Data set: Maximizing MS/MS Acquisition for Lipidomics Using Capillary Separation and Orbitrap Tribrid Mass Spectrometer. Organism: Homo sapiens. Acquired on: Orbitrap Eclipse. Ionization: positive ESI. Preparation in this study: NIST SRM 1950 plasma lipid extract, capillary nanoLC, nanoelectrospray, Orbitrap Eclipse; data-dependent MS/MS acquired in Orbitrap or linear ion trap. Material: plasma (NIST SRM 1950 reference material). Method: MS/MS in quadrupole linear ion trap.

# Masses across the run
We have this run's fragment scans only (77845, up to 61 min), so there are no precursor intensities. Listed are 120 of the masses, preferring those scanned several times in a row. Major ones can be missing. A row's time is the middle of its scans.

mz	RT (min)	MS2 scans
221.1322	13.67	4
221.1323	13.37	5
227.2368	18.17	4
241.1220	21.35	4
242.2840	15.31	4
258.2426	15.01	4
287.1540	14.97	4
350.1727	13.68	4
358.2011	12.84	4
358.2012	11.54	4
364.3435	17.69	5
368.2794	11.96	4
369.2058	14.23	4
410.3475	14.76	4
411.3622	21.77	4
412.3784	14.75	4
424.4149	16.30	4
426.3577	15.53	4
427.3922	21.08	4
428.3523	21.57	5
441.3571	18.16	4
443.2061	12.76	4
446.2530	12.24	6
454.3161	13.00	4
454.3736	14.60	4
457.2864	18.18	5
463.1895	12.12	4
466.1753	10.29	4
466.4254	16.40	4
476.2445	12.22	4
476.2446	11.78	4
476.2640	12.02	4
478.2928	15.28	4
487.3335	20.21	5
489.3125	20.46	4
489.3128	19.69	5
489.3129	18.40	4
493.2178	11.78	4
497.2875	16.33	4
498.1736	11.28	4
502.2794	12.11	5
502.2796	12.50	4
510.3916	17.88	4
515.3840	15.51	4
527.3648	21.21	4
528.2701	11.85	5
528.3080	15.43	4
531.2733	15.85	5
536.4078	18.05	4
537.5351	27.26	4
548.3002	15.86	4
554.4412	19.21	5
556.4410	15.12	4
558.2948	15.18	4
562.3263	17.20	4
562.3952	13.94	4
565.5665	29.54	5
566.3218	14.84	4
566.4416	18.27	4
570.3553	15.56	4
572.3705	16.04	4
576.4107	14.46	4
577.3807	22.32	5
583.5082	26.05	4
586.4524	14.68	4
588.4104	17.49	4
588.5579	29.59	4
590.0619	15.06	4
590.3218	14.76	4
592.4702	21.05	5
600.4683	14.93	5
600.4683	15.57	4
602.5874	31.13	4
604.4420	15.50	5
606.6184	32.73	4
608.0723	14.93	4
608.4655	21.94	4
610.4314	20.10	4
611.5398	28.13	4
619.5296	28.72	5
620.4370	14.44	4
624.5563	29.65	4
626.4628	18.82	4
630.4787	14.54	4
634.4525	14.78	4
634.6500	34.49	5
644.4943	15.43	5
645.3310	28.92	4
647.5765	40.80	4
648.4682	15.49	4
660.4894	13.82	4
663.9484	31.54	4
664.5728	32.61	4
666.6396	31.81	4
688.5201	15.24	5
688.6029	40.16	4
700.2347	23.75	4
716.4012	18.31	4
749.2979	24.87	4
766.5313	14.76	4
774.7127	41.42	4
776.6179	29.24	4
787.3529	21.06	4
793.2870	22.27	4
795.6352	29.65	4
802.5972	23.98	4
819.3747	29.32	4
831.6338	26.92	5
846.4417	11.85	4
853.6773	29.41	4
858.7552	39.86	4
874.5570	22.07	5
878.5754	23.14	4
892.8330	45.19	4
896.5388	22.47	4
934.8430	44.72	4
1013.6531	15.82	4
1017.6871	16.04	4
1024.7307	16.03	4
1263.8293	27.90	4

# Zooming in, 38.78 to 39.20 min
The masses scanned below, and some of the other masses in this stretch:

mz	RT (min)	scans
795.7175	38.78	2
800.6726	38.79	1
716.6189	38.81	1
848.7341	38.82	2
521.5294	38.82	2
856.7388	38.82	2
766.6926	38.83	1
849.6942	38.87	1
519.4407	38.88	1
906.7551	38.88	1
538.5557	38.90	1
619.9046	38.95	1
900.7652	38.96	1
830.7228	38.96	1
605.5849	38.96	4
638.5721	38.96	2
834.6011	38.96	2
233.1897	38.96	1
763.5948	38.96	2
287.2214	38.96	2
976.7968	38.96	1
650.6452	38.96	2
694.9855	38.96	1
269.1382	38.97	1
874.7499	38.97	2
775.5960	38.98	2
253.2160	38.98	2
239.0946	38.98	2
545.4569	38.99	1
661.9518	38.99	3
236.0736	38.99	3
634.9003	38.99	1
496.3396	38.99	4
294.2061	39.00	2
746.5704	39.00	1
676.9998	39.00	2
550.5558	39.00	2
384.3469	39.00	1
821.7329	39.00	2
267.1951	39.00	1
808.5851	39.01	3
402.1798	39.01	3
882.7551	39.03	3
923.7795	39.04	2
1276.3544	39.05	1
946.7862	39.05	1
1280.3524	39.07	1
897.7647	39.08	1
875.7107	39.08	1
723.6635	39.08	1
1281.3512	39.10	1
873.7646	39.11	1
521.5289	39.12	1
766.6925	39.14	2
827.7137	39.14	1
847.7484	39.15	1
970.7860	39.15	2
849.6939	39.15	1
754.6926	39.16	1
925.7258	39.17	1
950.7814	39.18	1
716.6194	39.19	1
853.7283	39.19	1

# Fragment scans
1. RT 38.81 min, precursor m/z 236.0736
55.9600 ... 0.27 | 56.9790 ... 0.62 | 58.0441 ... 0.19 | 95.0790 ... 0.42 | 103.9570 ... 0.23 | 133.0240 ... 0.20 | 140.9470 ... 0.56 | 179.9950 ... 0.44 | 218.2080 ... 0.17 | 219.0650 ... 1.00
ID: Ion formula probably C12H14NO2S+. This scan alone may not settle the call. Some main peaks are unassigned, so the spectrum may be mixed.

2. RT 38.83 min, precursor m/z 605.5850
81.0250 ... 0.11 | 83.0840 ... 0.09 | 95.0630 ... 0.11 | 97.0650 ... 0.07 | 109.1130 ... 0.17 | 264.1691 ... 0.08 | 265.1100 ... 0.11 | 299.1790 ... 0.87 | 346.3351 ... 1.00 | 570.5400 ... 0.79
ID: Not annotated.

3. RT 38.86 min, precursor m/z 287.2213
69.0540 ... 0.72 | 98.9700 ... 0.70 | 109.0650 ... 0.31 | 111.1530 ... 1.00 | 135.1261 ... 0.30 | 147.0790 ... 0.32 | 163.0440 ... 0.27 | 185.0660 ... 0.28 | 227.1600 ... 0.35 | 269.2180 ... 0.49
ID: Ion formula probably C16H31O4+. This scan alone may not settle the call. Some main peaks are unassigned, so the spectrum may be mixed.

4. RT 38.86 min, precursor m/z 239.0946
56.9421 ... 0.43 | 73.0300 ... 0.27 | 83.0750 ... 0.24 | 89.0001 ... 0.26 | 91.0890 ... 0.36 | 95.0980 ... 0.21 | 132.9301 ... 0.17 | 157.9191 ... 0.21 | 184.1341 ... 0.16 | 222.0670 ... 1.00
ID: Losses from the precursor: NH3 to 222.0670.

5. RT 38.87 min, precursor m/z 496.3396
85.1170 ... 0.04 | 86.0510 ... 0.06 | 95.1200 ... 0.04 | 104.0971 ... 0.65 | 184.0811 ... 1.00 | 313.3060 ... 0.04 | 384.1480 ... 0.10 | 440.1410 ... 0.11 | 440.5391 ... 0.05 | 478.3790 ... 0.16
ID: Ion formula probably C24H51NO7P+.

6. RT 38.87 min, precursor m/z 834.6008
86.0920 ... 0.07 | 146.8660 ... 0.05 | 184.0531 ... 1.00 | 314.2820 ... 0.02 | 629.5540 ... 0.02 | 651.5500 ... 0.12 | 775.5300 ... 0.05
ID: Ion formula probably C48H85NO8P+. This scan alone may not settle the call.

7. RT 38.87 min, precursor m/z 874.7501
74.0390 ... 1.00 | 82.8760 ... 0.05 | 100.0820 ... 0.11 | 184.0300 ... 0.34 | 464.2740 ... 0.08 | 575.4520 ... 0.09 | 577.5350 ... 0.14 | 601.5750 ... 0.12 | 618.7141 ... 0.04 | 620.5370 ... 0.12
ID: Ion formula probably C54H100NO7+. Another ion of the same compound would help confirm this.

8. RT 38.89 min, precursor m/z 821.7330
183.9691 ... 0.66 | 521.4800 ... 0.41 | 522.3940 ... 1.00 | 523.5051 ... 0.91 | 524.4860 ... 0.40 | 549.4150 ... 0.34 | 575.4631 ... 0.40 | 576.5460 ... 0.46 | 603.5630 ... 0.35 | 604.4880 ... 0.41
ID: Not annotated.

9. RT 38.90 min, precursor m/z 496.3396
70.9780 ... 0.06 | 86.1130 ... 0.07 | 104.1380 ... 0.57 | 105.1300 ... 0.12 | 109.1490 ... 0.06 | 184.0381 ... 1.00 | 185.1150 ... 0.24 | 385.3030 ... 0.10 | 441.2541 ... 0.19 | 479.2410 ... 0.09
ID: Ion formula probably C24H51NO7P+. This scan alone may not settle the call. Some main peaks are unassigned, so the spectrum may be mixed.

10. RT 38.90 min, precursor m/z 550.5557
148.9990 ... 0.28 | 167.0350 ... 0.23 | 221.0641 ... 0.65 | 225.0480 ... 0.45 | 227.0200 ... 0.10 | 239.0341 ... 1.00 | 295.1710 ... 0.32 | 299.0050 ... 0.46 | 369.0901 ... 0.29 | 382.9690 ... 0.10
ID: Ion formula probably C36H72NO2+. Another ion of the same compound would help confirm this. Some main peaks are unassigned, so the spectrum may be mixed.

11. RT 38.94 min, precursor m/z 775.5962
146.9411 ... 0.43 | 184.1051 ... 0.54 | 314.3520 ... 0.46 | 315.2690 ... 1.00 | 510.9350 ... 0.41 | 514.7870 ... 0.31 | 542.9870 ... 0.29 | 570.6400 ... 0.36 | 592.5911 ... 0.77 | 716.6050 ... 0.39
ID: Ion formula probably C42H84N2O8P+. Some main peaks are unassigned, so the spectrum may be mixed.

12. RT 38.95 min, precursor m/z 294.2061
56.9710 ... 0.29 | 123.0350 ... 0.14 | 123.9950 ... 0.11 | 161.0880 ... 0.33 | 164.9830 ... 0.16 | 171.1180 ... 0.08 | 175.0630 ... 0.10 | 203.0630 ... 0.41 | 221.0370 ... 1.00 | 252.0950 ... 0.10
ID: Ion formula probably C17H28NO3+. Some main peaks are unassigned, so the spectrum may be mixed.

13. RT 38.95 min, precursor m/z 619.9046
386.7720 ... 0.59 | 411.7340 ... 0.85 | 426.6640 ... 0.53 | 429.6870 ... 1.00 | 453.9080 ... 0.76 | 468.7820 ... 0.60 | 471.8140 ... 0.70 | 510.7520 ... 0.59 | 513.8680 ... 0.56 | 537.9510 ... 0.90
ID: Likely inorganic or metal-containing ion.

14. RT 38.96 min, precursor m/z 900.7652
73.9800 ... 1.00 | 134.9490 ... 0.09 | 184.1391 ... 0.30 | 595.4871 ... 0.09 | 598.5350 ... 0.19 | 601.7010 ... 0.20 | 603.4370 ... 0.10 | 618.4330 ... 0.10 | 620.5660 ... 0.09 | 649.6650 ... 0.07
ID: Ion formula probably C56H102NO7+. Another ion of the same compound would help confirm this.

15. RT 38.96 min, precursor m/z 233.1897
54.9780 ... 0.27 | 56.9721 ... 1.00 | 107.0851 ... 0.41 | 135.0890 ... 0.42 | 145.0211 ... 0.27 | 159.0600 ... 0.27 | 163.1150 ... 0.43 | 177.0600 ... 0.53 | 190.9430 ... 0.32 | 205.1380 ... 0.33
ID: Unassigned.

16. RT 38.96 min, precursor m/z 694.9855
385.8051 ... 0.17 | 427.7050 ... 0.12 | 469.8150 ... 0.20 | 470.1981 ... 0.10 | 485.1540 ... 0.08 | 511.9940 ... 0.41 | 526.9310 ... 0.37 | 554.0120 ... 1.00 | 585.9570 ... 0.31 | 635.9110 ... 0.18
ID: Likely inorganic or metal-containing ion.

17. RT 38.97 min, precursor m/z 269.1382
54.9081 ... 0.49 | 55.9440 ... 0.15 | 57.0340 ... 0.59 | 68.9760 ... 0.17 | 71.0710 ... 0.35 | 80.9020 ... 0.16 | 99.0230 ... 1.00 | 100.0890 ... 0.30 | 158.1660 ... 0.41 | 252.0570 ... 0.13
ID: Ion formula probably C14H21O5+.

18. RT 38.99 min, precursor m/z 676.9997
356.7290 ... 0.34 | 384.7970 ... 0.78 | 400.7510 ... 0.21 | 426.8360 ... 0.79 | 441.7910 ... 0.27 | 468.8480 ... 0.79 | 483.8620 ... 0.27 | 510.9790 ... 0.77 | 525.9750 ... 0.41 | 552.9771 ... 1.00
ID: Likely inorganic or metal-containing ion.

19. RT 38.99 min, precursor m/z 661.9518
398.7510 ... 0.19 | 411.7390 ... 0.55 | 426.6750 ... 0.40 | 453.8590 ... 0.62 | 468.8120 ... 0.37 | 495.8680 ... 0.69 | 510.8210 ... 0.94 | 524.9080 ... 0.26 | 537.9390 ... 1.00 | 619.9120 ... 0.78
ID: Likely inorganic or metal-containing ion.

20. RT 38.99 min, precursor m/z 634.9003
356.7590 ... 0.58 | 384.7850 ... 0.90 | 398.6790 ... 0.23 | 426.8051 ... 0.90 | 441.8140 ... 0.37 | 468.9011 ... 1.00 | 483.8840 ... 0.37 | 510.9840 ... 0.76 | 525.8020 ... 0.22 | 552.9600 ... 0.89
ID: Likely inorganic or metal-containing ion.

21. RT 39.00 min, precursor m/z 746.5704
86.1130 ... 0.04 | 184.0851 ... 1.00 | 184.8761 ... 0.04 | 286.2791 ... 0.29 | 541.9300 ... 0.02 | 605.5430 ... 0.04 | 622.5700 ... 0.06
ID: Ion formula probably C41H81NO8P+.

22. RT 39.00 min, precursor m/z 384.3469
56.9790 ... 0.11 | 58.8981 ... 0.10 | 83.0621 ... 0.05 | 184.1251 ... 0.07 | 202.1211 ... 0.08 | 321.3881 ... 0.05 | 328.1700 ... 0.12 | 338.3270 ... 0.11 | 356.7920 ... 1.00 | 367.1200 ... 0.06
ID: Ion formula probably C23H46NO3+. This scan alone may not settle the call. Some main peaks are unassigned, so the spectrum may be mixed.

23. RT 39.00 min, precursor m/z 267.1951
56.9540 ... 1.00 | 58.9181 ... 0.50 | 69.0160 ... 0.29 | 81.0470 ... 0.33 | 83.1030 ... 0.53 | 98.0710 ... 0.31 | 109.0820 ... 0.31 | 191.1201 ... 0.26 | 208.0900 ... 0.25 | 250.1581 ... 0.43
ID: Unassigned.

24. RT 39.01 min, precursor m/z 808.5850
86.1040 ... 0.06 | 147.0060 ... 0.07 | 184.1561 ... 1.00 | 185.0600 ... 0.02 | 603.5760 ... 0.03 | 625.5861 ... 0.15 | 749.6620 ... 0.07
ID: Ion formula probably C46H83NO8P+. Some main peaks are unassigned, so the spectrum may be mixed.

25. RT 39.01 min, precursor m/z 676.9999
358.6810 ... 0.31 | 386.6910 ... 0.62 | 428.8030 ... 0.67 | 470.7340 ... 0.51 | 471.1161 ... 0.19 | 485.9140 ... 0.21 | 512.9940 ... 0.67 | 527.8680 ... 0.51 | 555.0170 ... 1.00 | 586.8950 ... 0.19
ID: Likely inorganic or metal-containing ion.

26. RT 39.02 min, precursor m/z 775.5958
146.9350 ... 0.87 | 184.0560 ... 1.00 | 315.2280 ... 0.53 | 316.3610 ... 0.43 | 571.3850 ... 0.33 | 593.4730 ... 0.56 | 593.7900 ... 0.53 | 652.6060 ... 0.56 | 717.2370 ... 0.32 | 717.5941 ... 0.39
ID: Ion formula probably C42H84N2O8P+. Some main peaks are unassigned, so the spectrum may be mixed.

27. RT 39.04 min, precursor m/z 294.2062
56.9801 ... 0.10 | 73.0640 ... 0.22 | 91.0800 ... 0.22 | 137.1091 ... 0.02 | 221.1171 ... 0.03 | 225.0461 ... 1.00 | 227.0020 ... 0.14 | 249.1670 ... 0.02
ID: Ion formula probably C17H28NO3+. Some main peaks are unassigned, so the spectrum may be mixed.

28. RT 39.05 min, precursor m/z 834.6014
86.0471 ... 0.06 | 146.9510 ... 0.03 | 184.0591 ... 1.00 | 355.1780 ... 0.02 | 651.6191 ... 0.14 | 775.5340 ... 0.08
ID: Tentatively the lipid PC 40:6 (C48H84NO8P, [M+H]+).
Peaks: 184.0591 C8H10NO4+

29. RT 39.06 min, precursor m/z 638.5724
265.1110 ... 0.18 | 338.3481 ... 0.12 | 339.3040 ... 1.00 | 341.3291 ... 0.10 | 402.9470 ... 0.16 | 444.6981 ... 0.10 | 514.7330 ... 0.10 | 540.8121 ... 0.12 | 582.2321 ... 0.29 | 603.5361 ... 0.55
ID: Ion formula probably C39H76NO5+.

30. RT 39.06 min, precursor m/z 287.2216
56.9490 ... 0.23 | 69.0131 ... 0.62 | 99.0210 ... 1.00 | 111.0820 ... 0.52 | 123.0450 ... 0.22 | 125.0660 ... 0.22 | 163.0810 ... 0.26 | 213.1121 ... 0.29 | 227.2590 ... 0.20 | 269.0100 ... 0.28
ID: Ion formula probably C16H31O4+. Some main peaks are unassigned, so the spectrum may be mixed.

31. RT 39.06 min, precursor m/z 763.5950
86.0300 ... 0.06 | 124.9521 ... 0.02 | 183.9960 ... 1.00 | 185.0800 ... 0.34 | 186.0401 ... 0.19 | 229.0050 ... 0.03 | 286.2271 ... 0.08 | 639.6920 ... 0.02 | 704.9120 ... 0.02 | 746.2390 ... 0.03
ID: Ion formula probably C41H84N2O8P+. Another ion of the same compound would help confirm this.

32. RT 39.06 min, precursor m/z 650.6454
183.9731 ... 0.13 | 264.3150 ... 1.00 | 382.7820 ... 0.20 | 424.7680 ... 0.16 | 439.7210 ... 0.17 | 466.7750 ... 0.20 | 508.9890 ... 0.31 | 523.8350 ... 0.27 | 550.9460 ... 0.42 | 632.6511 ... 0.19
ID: Ion formula probably C42H84NO3+. This scan alone may not settle the call. Some main peaks are unassigned, so the spectrum may be mixed.

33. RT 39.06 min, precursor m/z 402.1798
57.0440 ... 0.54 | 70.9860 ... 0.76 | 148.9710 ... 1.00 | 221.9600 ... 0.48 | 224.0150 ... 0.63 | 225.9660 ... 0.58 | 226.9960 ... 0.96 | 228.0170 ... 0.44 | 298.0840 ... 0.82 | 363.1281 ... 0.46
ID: Unassigned.

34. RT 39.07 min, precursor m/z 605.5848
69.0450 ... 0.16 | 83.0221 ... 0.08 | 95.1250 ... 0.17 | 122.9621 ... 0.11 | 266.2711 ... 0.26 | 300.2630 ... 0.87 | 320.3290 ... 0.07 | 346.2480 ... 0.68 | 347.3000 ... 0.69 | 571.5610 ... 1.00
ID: Unassigned.

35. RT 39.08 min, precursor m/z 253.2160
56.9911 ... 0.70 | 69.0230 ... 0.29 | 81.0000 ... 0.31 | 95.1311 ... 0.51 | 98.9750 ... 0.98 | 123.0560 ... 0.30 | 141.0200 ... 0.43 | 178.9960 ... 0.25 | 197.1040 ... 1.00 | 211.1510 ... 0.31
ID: No confident match or formula.

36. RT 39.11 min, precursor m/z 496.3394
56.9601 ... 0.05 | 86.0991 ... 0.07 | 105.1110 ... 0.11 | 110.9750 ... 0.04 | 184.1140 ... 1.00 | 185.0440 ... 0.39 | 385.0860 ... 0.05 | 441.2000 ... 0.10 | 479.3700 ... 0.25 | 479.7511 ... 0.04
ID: Ion formula probably C24H51NO7P+. This scan alone may not settle the call. Some main peaks are unassigned, so the spectrum may be mixed.

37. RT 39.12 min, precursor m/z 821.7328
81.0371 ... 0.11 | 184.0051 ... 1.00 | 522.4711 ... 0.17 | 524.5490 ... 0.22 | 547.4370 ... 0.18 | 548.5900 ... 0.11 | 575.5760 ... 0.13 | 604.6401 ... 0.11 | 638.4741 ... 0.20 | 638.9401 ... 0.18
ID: Ion formula probably C50H97N2O6+. Another ion of the same compound would help confirm this. Some main peaks are unassigned, so the spectrum may be mixed.

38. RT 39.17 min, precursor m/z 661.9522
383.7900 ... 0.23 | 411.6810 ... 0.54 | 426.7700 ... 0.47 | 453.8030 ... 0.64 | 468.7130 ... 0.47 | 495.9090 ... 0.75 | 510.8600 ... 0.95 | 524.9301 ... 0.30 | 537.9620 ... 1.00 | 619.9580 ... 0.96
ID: Likely inorganic or metal-containing ion.

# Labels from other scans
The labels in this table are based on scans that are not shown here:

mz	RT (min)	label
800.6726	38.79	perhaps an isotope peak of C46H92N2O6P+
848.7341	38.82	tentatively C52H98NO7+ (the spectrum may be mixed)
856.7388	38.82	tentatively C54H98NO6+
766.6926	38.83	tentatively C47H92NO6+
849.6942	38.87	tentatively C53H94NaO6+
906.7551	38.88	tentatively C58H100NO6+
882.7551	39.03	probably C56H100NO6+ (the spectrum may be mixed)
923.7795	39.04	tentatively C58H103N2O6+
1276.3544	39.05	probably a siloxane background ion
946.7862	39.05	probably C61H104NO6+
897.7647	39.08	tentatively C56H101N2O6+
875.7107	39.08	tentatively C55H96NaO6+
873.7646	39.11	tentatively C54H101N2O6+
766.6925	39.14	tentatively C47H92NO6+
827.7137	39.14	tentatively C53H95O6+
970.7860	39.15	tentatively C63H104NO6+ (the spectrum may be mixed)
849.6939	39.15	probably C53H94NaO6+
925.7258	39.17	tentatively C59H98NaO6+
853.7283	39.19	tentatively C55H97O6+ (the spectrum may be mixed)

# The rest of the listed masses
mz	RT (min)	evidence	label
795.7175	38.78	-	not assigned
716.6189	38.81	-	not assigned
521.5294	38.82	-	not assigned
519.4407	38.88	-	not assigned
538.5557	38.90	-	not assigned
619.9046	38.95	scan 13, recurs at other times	probably an inorganic or metal-containing ion (perhaps background, or a peak's tail)
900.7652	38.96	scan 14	tentatively C56H102NO7+
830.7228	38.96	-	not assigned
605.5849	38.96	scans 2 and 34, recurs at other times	not assigned (perhaps background, or a peak's tail)
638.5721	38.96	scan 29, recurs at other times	tentatively C39H76NO5+ (perhaps background, or a peak's tail)
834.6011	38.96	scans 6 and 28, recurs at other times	tentatively PC 40:6, C48H84NO8P [M+H]+ (perhaps background, or a peak's tail)
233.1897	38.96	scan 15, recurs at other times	not assigned (perhaps background, or a peak's tail)
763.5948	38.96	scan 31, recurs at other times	tentatively C41H84N2O8P+ (perhaps background, or a peak's tail)
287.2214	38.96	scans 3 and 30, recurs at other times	tentatively C16H31O4+ (the spectrum may be mixed) (perhaps background, or a peak's tail)
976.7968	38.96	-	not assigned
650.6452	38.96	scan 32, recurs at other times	tentatively C42H84NO3+ (the spectrum may be mixed) (perhaps background, or a peak's tail)
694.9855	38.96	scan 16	probably an inorganic or metal-containing ion
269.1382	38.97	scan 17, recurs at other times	tentatively C14H21O5+ (perhaps background, or a peak's tail)
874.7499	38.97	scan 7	tentatively C54H100NO7+
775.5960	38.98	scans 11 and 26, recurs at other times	tentatively C42H84N2O8P+ (the spectrum may be mixed) (perhaps background, or a peak's tail)
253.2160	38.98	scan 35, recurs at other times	not assigned (perhaps background, or a peak's tail)
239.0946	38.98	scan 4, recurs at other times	not assigned (perhaps background, or a peak's tail)
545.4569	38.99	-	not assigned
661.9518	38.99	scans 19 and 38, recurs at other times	probably an inorganic or metal-containing ion (perhaps background, or a peak's tail)
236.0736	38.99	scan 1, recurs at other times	tentatively C12H14NO2S+ (the spectrum may be mixed) (perhaps background, or a peak's tail)
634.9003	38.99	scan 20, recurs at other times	probably an inorganic or metal-containing ion (perhaps background, or a peak's tail)
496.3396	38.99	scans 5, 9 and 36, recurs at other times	tentatively C24H51NO7P+ (perhaps background, or a peak's tail)
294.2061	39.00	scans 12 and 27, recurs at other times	tentatively C17H28NO3+ (the spectrum may be mixed) (perhaps background, or a peak's tail)
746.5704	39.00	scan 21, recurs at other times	tentatively C41H81NO8P+ (perhaps background, or a peak's tail)
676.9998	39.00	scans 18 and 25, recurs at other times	probably an inorganic or metal-containing ion (perhaps background, or a peak's tail)
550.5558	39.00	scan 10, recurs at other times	tentatively C36H72NO2+ (the spectrum may be mixed) (perhaps background, or a peak's tail)
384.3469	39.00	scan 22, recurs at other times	tentatively C23H46NO3+ (the spectrum may be mixed) (perhaps background, or a peak's tail)
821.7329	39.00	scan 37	tentatively C50H97N2O6+ (the spectrum may be mixed)
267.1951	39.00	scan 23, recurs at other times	not assigned (perhaps background, or a peak's tail)
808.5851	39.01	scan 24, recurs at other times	tentatively C46H83NO8P+ (the spectrum may be mixed) (perhaps background, or a peak's tail)
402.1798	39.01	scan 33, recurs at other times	not assigned (perhaps background, or a peak's tail)
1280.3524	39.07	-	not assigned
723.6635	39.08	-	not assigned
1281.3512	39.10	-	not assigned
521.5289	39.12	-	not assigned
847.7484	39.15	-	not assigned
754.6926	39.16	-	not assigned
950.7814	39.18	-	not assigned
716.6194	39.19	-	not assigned